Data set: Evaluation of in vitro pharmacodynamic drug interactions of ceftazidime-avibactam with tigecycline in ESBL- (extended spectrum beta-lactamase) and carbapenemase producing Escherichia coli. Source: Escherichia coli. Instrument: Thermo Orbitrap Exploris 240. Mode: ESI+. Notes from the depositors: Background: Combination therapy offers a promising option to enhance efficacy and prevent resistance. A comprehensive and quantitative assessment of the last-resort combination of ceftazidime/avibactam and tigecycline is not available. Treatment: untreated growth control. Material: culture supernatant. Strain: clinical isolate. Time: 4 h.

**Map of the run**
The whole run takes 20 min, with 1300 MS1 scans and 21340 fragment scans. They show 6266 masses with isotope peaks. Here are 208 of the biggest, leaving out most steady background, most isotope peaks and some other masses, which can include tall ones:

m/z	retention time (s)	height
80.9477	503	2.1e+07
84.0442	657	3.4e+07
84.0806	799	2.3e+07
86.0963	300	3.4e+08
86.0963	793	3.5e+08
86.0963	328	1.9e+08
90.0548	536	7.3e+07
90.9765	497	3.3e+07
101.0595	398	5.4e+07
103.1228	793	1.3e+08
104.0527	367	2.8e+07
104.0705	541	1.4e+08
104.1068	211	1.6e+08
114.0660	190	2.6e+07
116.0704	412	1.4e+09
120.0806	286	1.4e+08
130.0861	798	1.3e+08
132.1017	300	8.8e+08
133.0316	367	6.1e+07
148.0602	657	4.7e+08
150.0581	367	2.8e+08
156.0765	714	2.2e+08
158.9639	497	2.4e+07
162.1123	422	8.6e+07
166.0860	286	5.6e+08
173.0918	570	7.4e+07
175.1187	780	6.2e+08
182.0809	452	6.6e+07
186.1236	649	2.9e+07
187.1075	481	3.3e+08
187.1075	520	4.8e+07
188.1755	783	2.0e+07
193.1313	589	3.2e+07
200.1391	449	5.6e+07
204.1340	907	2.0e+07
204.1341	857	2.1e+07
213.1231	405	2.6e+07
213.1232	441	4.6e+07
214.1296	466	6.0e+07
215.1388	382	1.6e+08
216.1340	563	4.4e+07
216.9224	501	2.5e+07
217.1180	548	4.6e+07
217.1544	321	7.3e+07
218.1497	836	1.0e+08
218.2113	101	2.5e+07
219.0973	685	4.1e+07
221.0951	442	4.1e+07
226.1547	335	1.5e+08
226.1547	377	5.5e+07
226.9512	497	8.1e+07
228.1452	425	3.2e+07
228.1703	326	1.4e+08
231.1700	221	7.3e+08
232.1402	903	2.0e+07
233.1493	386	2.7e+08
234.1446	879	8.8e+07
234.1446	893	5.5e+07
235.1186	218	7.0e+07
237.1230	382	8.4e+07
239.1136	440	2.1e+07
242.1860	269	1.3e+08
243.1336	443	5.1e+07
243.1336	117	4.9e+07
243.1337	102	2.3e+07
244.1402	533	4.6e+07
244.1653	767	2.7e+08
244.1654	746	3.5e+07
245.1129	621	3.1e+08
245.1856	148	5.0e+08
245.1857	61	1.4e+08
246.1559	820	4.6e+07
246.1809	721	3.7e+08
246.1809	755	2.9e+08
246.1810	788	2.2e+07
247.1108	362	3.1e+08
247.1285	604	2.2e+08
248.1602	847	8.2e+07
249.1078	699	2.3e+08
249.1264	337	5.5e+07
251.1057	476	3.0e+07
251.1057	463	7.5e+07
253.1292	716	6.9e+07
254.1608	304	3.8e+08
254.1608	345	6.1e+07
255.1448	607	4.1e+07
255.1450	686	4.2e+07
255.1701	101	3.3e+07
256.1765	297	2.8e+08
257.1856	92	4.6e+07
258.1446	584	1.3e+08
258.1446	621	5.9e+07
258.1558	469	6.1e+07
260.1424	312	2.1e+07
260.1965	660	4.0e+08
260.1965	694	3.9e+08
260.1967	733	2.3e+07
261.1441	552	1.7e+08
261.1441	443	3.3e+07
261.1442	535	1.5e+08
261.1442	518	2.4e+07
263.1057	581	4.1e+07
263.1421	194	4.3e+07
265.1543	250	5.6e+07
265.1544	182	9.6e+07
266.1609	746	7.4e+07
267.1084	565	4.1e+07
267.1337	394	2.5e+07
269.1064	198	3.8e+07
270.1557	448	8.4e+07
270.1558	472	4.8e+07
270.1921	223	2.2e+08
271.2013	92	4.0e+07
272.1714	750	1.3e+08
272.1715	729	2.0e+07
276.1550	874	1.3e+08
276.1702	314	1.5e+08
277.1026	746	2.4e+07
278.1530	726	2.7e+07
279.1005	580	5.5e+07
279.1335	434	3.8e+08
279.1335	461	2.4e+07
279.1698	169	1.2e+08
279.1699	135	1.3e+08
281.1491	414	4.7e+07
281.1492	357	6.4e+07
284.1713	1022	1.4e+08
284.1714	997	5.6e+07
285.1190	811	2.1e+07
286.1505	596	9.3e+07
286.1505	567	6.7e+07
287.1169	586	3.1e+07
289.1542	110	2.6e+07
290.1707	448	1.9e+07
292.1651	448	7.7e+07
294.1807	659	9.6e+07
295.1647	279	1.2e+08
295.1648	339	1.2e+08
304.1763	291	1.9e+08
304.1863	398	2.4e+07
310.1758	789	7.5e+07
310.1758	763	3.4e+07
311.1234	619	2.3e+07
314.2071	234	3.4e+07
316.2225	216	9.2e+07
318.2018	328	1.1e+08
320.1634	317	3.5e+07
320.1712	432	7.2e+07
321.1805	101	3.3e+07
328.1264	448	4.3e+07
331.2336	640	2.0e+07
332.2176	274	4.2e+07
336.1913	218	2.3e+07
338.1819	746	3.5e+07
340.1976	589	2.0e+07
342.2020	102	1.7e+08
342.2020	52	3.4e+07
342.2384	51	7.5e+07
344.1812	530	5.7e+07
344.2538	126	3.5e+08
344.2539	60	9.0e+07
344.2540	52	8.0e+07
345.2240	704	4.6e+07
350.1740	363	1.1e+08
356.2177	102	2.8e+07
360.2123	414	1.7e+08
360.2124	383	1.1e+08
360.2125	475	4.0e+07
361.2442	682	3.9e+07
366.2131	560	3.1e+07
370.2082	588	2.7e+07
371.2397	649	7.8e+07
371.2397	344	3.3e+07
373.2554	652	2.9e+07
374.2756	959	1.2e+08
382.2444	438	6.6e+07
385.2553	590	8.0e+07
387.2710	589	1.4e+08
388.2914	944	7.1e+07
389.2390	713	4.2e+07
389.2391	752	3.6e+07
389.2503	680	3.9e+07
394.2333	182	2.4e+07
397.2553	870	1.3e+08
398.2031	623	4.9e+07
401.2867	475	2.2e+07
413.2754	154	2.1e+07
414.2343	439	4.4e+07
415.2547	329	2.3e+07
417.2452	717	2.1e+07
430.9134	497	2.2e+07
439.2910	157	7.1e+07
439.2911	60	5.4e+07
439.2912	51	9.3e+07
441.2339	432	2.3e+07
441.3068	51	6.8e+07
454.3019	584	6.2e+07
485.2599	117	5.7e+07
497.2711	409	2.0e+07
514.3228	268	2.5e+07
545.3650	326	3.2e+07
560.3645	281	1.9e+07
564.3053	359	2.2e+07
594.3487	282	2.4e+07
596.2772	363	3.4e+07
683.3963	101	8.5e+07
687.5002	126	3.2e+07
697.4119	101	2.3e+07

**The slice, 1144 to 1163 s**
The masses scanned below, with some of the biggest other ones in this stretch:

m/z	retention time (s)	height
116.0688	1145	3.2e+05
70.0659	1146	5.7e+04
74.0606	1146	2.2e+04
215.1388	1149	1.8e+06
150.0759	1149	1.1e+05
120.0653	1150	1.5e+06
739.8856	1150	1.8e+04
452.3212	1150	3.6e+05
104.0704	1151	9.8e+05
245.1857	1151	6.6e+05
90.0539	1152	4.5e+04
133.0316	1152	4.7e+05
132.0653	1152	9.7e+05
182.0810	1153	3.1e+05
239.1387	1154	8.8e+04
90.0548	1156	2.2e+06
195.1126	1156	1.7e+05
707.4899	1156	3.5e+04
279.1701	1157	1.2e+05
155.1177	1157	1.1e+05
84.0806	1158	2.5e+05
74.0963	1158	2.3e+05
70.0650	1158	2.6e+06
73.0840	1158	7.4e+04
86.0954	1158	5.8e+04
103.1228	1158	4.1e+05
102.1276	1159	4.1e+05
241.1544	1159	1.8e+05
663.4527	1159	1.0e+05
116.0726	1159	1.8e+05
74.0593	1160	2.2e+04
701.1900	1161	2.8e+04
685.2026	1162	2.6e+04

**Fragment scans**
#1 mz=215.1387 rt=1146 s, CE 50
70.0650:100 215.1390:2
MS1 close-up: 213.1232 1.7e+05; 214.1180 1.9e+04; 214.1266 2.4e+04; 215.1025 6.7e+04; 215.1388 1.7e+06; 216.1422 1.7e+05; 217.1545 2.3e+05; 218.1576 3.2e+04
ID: Likely H-Pro-Val-OH, CC(C)C(NC(=O)C1CCCN1)C(=O)O or a close isomer (C10H18N2O3, [M+H]+). Estimated probability 0.78. Class: Carboxylic acids and derivatives.
Peak assignments:
70.0650 C4H8N+
215.1390 C10H19N2O3+ precursor

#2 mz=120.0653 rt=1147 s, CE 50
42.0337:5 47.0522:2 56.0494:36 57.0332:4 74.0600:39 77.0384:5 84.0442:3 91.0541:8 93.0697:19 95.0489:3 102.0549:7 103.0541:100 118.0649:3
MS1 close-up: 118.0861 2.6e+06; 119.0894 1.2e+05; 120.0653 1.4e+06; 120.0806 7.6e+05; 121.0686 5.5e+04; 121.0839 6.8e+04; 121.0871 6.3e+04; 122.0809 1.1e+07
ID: The ion is C4H10NO3+.

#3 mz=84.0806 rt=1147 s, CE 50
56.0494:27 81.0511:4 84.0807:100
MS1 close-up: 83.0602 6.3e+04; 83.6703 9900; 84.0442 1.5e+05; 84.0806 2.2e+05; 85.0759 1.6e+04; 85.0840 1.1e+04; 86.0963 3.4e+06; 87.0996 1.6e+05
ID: The ion is C5H10N+. A better scan would help confirm this. Estimated probability 0.98.
Peak assignments:
56.0494 C3H6N+ loss of C2H4
84.0807 C5H10N+ precursor
Structure candidates for C5H9N [M+H]+, most likely first:
Pentanenitrile, CCCCC#N, p=0.09
2-Methylbutyronitrile, CCC(C)C#N, p=0.04
something else, p=0.87

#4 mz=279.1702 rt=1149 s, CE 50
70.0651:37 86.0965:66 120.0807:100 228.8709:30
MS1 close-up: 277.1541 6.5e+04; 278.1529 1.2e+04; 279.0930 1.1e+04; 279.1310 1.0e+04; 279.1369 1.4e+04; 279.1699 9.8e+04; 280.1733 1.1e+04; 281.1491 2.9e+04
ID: C15H23N2O3+; most likely C15H22N2O3 as [M+H]+. No structure assigned. Estimated probability 0.87. Class: Carboxylic acids and derivatives.
Peak assignments:
70.0651 C4H8N+
86.0965 C5H12N+
120.0807 C8H10N+
Structure candidates for C15H22N2O3 [M+H]+, most likely first:
H-Leu-Phe-OH, CC(C)CC(N)C(=O)NC(Cc1ccccc1)C(=O)O, p=0.29
H-Ile-Phe, CCC(C)C(N)C(=O)NC(Cc1ccccc1)C(=O)O, p=0.03
something else, p=0.68

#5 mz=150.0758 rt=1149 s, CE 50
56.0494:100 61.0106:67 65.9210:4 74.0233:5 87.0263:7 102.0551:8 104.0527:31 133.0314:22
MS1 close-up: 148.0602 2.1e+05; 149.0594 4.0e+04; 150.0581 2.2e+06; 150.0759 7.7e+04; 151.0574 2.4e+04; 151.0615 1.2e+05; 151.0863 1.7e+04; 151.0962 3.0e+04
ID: C5H12NO4+; most likely C5H11NO4 as [M+H]+. No structure assigned. Some main peaks are unassigned, so the spectrum may be mixed. The spectrum may be mixed.

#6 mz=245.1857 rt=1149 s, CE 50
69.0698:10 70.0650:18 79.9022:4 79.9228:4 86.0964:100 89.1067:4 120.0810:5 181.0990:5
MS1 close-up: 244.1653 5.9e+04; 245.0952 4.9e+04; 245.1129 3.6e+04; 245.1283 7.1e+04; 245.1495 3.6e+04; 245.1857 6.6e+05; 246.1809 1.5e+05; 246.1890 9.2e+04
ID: [M+H]+ of C12H24N2O3; a weak lead is H-Leu-Ile-OH, CCC(C)C(NC(=O)C(N)CC(C)C)C(=O)O or something close to it. Estimated probability 0.57. Class: Carboxylic acids and derivatives.
Peak assignments:
69.0698 C5H9+
70.0650 C4H8N+
86.0964 C5H12N+
120.0810 C8H10N+

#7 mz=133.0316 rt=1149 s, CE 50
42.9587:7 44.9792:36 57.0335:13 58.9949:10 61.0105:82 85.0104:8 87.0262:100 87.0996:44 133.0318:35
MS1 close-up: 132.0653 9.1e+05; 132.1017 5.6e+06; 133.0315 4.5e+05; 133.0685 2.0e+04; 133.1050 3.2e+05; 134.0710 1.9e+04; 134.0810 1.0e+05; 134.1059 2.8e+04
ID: C5H9O2S+; most likely C5H8O2S as [M+H]+. No structure assigned. Estimated probability 0.72.
Peak assignments:
44.9792 CHS+ loss of C4H8O2
57.0335 C3H5O+ loss of C2H4OS
58.9949 C2H3S+ loss of C3H6O2
61.0105 C2H5S+ loss of C3H4O2
85.0104 C4H5S+ loss of CH4O2
87.0262 C4H7S+ loss of CH2O2
133.0318 C5H9O2S+ precursor
Structure candidates for C5H8O2S [M+H]+, most likely first:
3-methylsulfanyloxolan-2-one, CSC1CCOC1=O, p=0.19
something else, p=0.81

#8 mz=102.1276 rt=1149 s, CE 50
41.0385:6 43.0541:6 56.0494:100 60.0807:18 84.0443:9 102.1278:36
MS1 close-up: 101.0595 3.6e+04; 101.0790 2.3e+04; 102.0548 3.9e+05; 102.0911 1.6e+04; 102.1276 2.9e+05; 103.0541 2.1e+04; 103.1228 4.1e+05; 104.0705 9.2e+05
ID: C6H16N+; most likely C6H15N as [M+H]+. No structure assigned. The spectrum may be mixed.

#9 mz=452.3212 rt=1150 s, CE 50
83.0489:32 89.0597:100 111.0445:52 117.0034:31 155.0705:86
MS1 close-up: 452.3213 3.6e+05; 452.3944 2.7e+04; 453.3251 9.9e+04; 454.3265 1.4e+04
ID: Tentatively Bis[2-(2-butoxyethoxy)ethyl] hexandioate, CCCCOCCOCCOC(=O)CCCCC(=O)OCCOCCOCCCC (C22H42O8, [M+NH4]+). Estimated probability 0.60. Class: Organooxygen compounds.
Peak assignments:
83.0489 C5H7O+
89.0597 C4H9O2+
111.0445 C6H7O2+
155.0705 C8H11O3+
Structure candidates for C22H42O8 [M+NH4]+, most likely first:
Bis[2-(2-butoxyethoxy)ethyl] hexandioate, CCCCOCCOCCOC(=O)CCCCC(=O)OCCOCCOCCCC, p=0.60
CCCCCCCCCCCC(=O)OCC(O)C1OCC(OCCO)C1OCCO, p=0.16
something else, p=0.24

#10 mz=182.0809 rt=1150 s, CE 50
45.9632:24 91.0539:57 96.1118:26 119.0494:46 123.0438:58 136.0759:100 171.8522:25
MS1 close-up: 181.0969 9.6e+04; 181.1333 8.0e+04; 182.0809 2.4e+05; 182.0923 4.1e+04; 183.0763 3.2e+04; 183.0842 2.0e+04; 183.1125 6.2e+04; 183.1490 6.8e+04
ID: [M+H]+ of C9H11NO3, probably Tyrosine, NC(Cc1ccc(O)cc1)C(=O)O. Estimated probability 0.89. Class: Carboxylic acids and derivatives.
Peak assignments:
91.0539 C7H7+ benzyl/tropylium
119.0494 C8H7O+ loss of CH5NO2
123.0438 C7H7O2+ loss of C2H5NO
136.0759 C8H10NO+ tyrosine immonium
Structure candidates for C9H11NO3 [M+H]+, most likely first:
Tyrosine, NC(Cc1ccc(O)cc1)C(=O)O, p=0.89
something else, p=0.11

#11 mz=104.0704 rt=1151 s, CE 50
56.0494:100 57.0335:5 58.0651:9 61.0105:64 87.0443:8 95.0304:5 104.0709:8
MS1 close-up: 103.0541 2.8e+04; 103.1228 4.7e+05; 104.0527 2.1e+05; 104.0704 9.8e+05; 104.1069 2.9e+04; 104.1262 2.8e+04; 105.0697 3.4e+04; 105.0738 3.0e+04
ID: C4H10NO2+; most likely C4H9NO2 as [M+H]+. No structure assigned. Estimated probability 0.86.
Peak assignments:
56.0494 C3H6N+ loss of CH4O2
57.0335 C3H5O+ loss of CH5NO
58.0651 C3H8N+ loss of CH2O2
87.0443 C4H7O2+ loss of NH3
104.0709 C4H10NO2+ precursor
Structure candidates for C4H9NO2 [M+H]+, most likely first:
(3-aminooxetan-3-yl)methanol, NC1(CO)COC1, p=0.11
something else, p=0.89

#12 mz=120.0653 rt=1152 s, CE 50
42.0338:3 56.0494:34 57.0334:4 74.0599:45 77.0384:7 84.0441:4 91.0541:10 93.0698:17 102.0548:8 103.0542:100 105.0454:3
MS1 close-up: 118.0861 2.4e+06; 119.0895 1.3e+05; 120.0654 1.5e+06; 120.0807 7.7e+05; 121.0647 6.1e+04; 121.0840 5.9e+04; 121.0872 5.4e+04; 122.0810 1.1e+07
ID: The ion is C4H10NO3+.

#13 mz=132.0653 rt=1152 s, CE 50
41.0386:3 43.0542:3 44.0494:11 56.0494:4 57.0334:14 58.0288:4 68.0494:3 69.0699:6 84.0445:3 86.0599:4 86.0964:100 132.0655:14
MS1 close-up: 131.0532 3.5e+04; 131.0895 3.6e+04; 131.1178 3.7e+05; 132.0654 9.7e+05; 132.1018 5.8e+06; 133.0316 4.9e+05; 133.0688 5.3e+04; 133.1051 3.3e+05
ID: The ion is C5H10NO3+. Some main peaks are unassigned, so the spectrum may be mixed. The spectrum may be mixed.

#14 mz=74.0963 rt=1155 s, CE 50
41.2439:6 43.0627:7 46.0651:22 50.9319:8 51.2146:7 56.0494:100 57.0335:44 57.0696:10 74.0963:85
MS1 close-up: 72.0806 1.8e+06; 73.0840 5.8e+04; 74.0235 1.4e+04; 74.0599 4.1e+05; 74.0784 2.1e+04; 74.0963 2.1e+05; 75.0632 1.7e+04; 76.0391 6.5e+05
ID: C4H12N+; most likely C4H11N as [M+H]+. No structure assigned. The spectrum may be mixed.

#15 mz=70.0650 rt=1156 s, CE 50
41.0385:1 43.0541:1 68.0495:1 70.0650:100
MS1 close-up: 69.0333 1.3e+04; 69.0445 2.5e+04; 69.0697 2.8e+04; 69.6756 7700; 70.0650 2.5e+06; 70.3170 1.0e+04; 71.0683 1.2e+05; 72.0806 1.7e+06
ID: The ion is C4H8N+. Estimated probability 0.99.
Peak assignments:
41.0385 C3H5+ loss of CH3N
43.0541 C3H7+ loss of HCN
70.0650 C4H8N+ precursor

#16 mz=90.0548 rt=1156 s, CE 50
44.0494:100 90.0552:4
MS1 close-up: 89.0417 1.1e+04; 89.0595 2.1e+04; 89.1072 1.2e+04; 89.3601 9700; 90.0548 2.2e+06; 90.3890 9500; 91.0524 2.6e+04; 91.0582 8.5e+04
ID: C3H8NO2+; most likely C3H7NO2 as [M+H]+. No structure assigned. A better scan would help confirm this. Estimated probability 0.78.
Peak assignments:
44.0494 C2H6N+ loss of CH2O2
90.0552 C3H8NO2+ precursor
Structure candidates for C3H7NO2 [M+H]+, most likely first:
Sarcosine, CNCC(=O)O, p=0.33
something else, p=0.67

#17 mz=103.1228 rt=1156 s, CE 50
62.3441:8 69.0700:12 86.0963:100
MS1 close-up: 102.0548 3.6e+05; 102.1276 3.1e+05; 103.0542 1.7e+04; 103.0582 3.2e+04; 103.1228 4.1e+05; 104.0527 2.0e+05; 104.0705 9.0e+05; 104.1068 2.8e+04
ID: Best structure, with high confidence: Cadaverine, NCCCCCN (C5H14N2, [M+H]+). Estimated probability 0.91. Class: Organonitrogen compounds.
Peak assignments:
86.0963 C5H12N+ loss of NH3
Structure candidates for C5H14N2 [M+H]+, most likely first:
Cadaverine, NCCCCCN, p=0.91
something else, p=0.09

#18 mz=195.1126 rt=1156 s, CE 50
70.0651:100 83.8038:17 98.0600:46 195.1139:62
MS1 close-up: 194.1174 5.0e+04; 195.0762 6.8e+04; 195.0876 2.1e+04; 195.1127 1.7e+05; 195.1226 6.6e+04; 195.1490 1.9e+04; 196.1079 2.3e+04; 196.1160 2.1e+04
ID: C10H15N2O2+; most likely C10H14N2O2 as [M+H]+. No structure assigned. Estimated probability 0.85.
Peak assignments:
70.0651 C4H8N+
98.0600 C5H8NO+ loss of C5H7NO
195.1139 C10H15N2O2+ precursor
Structure candidates for C10H14N2O2 [M+H]+, most likely first:
O=C1C2CCCN2C(=O)C2CCCN12, p=0.58
something else, p=0.42

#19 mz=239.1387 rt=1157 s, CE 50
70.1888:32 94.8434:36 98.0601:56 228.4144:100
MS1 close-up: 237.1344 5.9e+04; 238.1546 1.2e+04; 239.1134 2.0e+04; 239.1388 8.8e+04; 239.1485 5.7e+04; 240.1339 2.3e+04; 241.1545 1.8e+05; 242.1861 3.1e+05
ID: The ion is C12H19N2O3+. A better scan would help confirm this. Some main peaks are unassigned, so the spectrum may be mixed.

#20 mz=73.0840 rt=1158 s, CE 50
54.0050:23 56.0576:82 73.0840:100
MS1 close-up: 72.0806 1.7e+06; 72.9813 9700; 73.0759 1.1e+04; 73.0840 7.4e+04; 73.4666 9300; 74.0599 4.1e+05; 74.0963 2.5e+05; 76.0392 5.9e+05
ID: The ion is C4H10N+. The selected precursor is its M+1 isotope peak.

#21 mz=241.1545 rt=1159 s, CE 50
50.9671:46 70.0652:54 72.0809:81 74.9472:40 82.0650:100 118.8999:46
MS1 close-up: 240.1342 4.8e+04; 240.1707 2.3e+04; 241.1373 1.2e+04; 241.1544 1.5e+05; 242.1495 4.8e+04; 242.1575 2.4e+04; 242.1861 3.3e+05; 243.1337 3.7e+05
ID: C12H21N2O3+; most likely C12H20N2O3 as [M+H]+. No structure assigned. A better scan would help confirm this. Estimated probability 0.82.
Peak assignments:
70.0652 C4H8N+
72.0809 C4H10N+
82.0650 C5H8N+

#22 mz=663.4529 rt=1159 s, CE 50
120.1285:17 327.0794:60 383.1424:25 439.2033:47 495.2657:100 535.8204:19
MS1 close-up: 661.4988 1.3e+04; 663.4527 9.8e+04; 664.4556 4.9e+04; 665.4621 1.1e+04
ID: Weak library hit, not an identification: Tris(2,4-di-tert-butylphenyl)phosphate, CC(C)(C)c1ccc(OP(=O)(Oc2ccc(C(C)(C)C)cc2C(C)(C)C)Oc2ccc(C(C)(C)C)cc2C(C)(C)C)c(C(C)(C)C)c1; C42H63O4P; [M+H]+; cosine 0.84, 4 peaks.

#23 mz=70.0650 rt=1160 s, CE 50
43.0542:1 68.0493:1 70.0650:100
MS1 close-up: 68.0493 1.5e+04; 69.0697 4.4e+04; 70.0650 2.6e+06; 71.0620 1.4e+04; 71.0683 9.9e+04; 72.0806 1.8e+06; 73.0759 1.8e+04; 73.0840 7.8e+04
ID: The ion is C4H8N+.

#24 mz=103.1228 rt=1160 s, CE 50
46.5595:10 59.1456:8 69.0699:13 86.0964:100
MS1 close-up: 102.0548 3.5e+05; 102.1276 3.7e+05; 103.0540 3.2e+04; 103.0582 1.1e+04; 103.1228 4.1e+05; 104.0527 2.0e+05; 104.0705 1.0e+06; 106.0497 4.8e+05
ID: Best structure, with high confidence: Cadaverine, NCCCCCN (C5H14N2, [M+H]+). Estimated probability 0.91. Class: Organonitrogen compounds.
Peak assignments:
86.0964 C5H12N+ loss of NH3
Structure candidates for C5H14N2 [M+H]+, most likely first:
Cadaverine, NCCCCCN, p=0.91
something else, p=0.09

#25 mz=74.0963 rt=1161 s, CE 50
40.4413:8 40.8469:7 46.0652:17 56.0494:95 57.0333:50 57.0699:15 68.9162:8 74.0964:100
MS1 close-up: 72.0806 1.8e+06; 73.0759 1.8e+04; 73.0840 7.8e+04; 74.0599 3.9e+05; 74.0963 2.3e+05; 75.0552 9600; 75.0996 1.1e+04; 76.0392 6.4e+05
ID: C4H12N+; most likely C4H11N as [M+H]+. No structure assigned. The spectrum may be mixed.

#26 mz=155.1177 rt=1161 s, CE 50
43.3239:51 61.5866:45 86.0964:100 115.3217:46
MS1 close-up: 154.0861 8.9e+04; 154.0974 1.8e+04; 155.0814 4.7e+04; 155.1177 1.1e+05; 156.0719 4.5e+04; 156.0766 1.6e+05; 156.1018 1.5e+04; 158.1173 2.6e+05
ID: The ion is C8H15N2O+. A better scan would help confirm this. Some main peaks are unassigned, so the spectrum may be mixed.

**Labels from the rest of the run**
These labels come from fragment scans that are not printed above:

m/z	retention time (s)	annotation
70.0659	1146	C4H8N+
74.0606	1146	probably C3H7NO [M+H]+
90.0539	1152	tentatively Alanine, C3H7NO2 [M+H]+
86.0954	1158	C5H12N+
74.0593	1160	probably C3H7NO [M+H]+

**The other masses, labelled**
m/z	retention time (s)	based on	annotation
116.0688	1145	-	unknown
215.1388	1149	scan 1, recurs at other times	likely H-Pro-Val-OH or an isomer, C10H18N2O3 [M+H]+ (perhaps background, or a peak's tail)
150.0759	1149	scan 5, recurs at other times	probably C5H11NO4 [M+H]+ (the spectrum may be mixed) (perhaps background, or a peak's tail)
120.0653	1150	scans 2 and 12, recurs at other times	probably C4H10NO3+ (perhaps background, or a peak's tail)
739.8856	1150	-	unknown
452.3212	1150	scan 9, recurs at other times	tentatively Bis[2-(2-butoxyethoxy)ethyl] hexandioate, C22H42O8 [M+NH4]+, usually a lab contaminant (perhaps background, or a peak's tail)
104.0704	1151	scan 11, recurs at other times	probably C4H9NO2 [M+H]+ (perhaps background, or a peak's tail)
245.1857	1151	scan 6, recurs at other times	tentatively H-Leu-Ile-OH or an isomer, C12H24N2O3 [M+H]+ (perhaps background, or a peak's tail)
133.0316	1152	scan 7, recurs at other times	probably C5H8O2S [M+H]+ (perhaps background, or a peak's tail)
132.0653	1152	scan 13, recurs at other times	probably C5H10NO3+ (the spectrum may be mixed) (perhaps background, or a peak's tail)
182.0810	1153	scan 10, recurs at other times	likely Tyrosine, C9H11NO3 [M+H]+ (perhaps background, or a peak's tail)
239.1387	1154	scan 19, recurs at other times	probably C12H19N2O3+ (the spectrum may be mixed) (perhaps background, or a peak's tail)
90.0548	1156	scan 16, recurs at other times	probably C3H7NO2 [M+H]+ (perhaps background, or a peak's tail)
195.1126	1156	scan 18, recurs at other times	probably C10H14N2O2 [M+H]+ (perhaps background, or a peak's tail)
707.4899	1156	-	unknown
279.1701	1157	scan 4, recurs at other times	probably C15H22N2O3 [M+H]+ (perhaps background, or a peak's tail)
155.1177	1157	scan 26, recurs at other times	probably C8H15N2O+ (the spectrum may be mixed) (perhaps background, or a peak's tail)
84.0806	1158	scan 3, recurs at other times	probably C5H10N+ (perhaps background, or a peak's tail)
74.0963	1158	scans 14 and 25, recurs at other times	probably C4H11N [M+H]+ (the spectrum may be mixed) (perhaps background, or a peak's tail)
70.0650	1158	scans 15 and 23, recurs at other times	C4H8N+ (perhaps background, or a peak's tail)
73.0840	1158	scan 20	perhaps an isotope peak of C4H10N+
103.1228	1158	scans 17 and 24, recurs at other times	Cadaverine, C5H14N2 [M+H]+ (perhaps background, or a peak's tail)
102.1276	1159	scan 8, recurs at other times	probably C6H15N [M+H]+ (the spectrum may be mixed) (perhaps background, or a peak's tail)
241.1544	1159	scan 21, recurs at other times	probably C12H20N2O3 [M+H]+ (perhaps background, or a peak's tail)
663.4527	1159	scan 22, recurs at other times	unknown (perhaps background, or a peak's tail)
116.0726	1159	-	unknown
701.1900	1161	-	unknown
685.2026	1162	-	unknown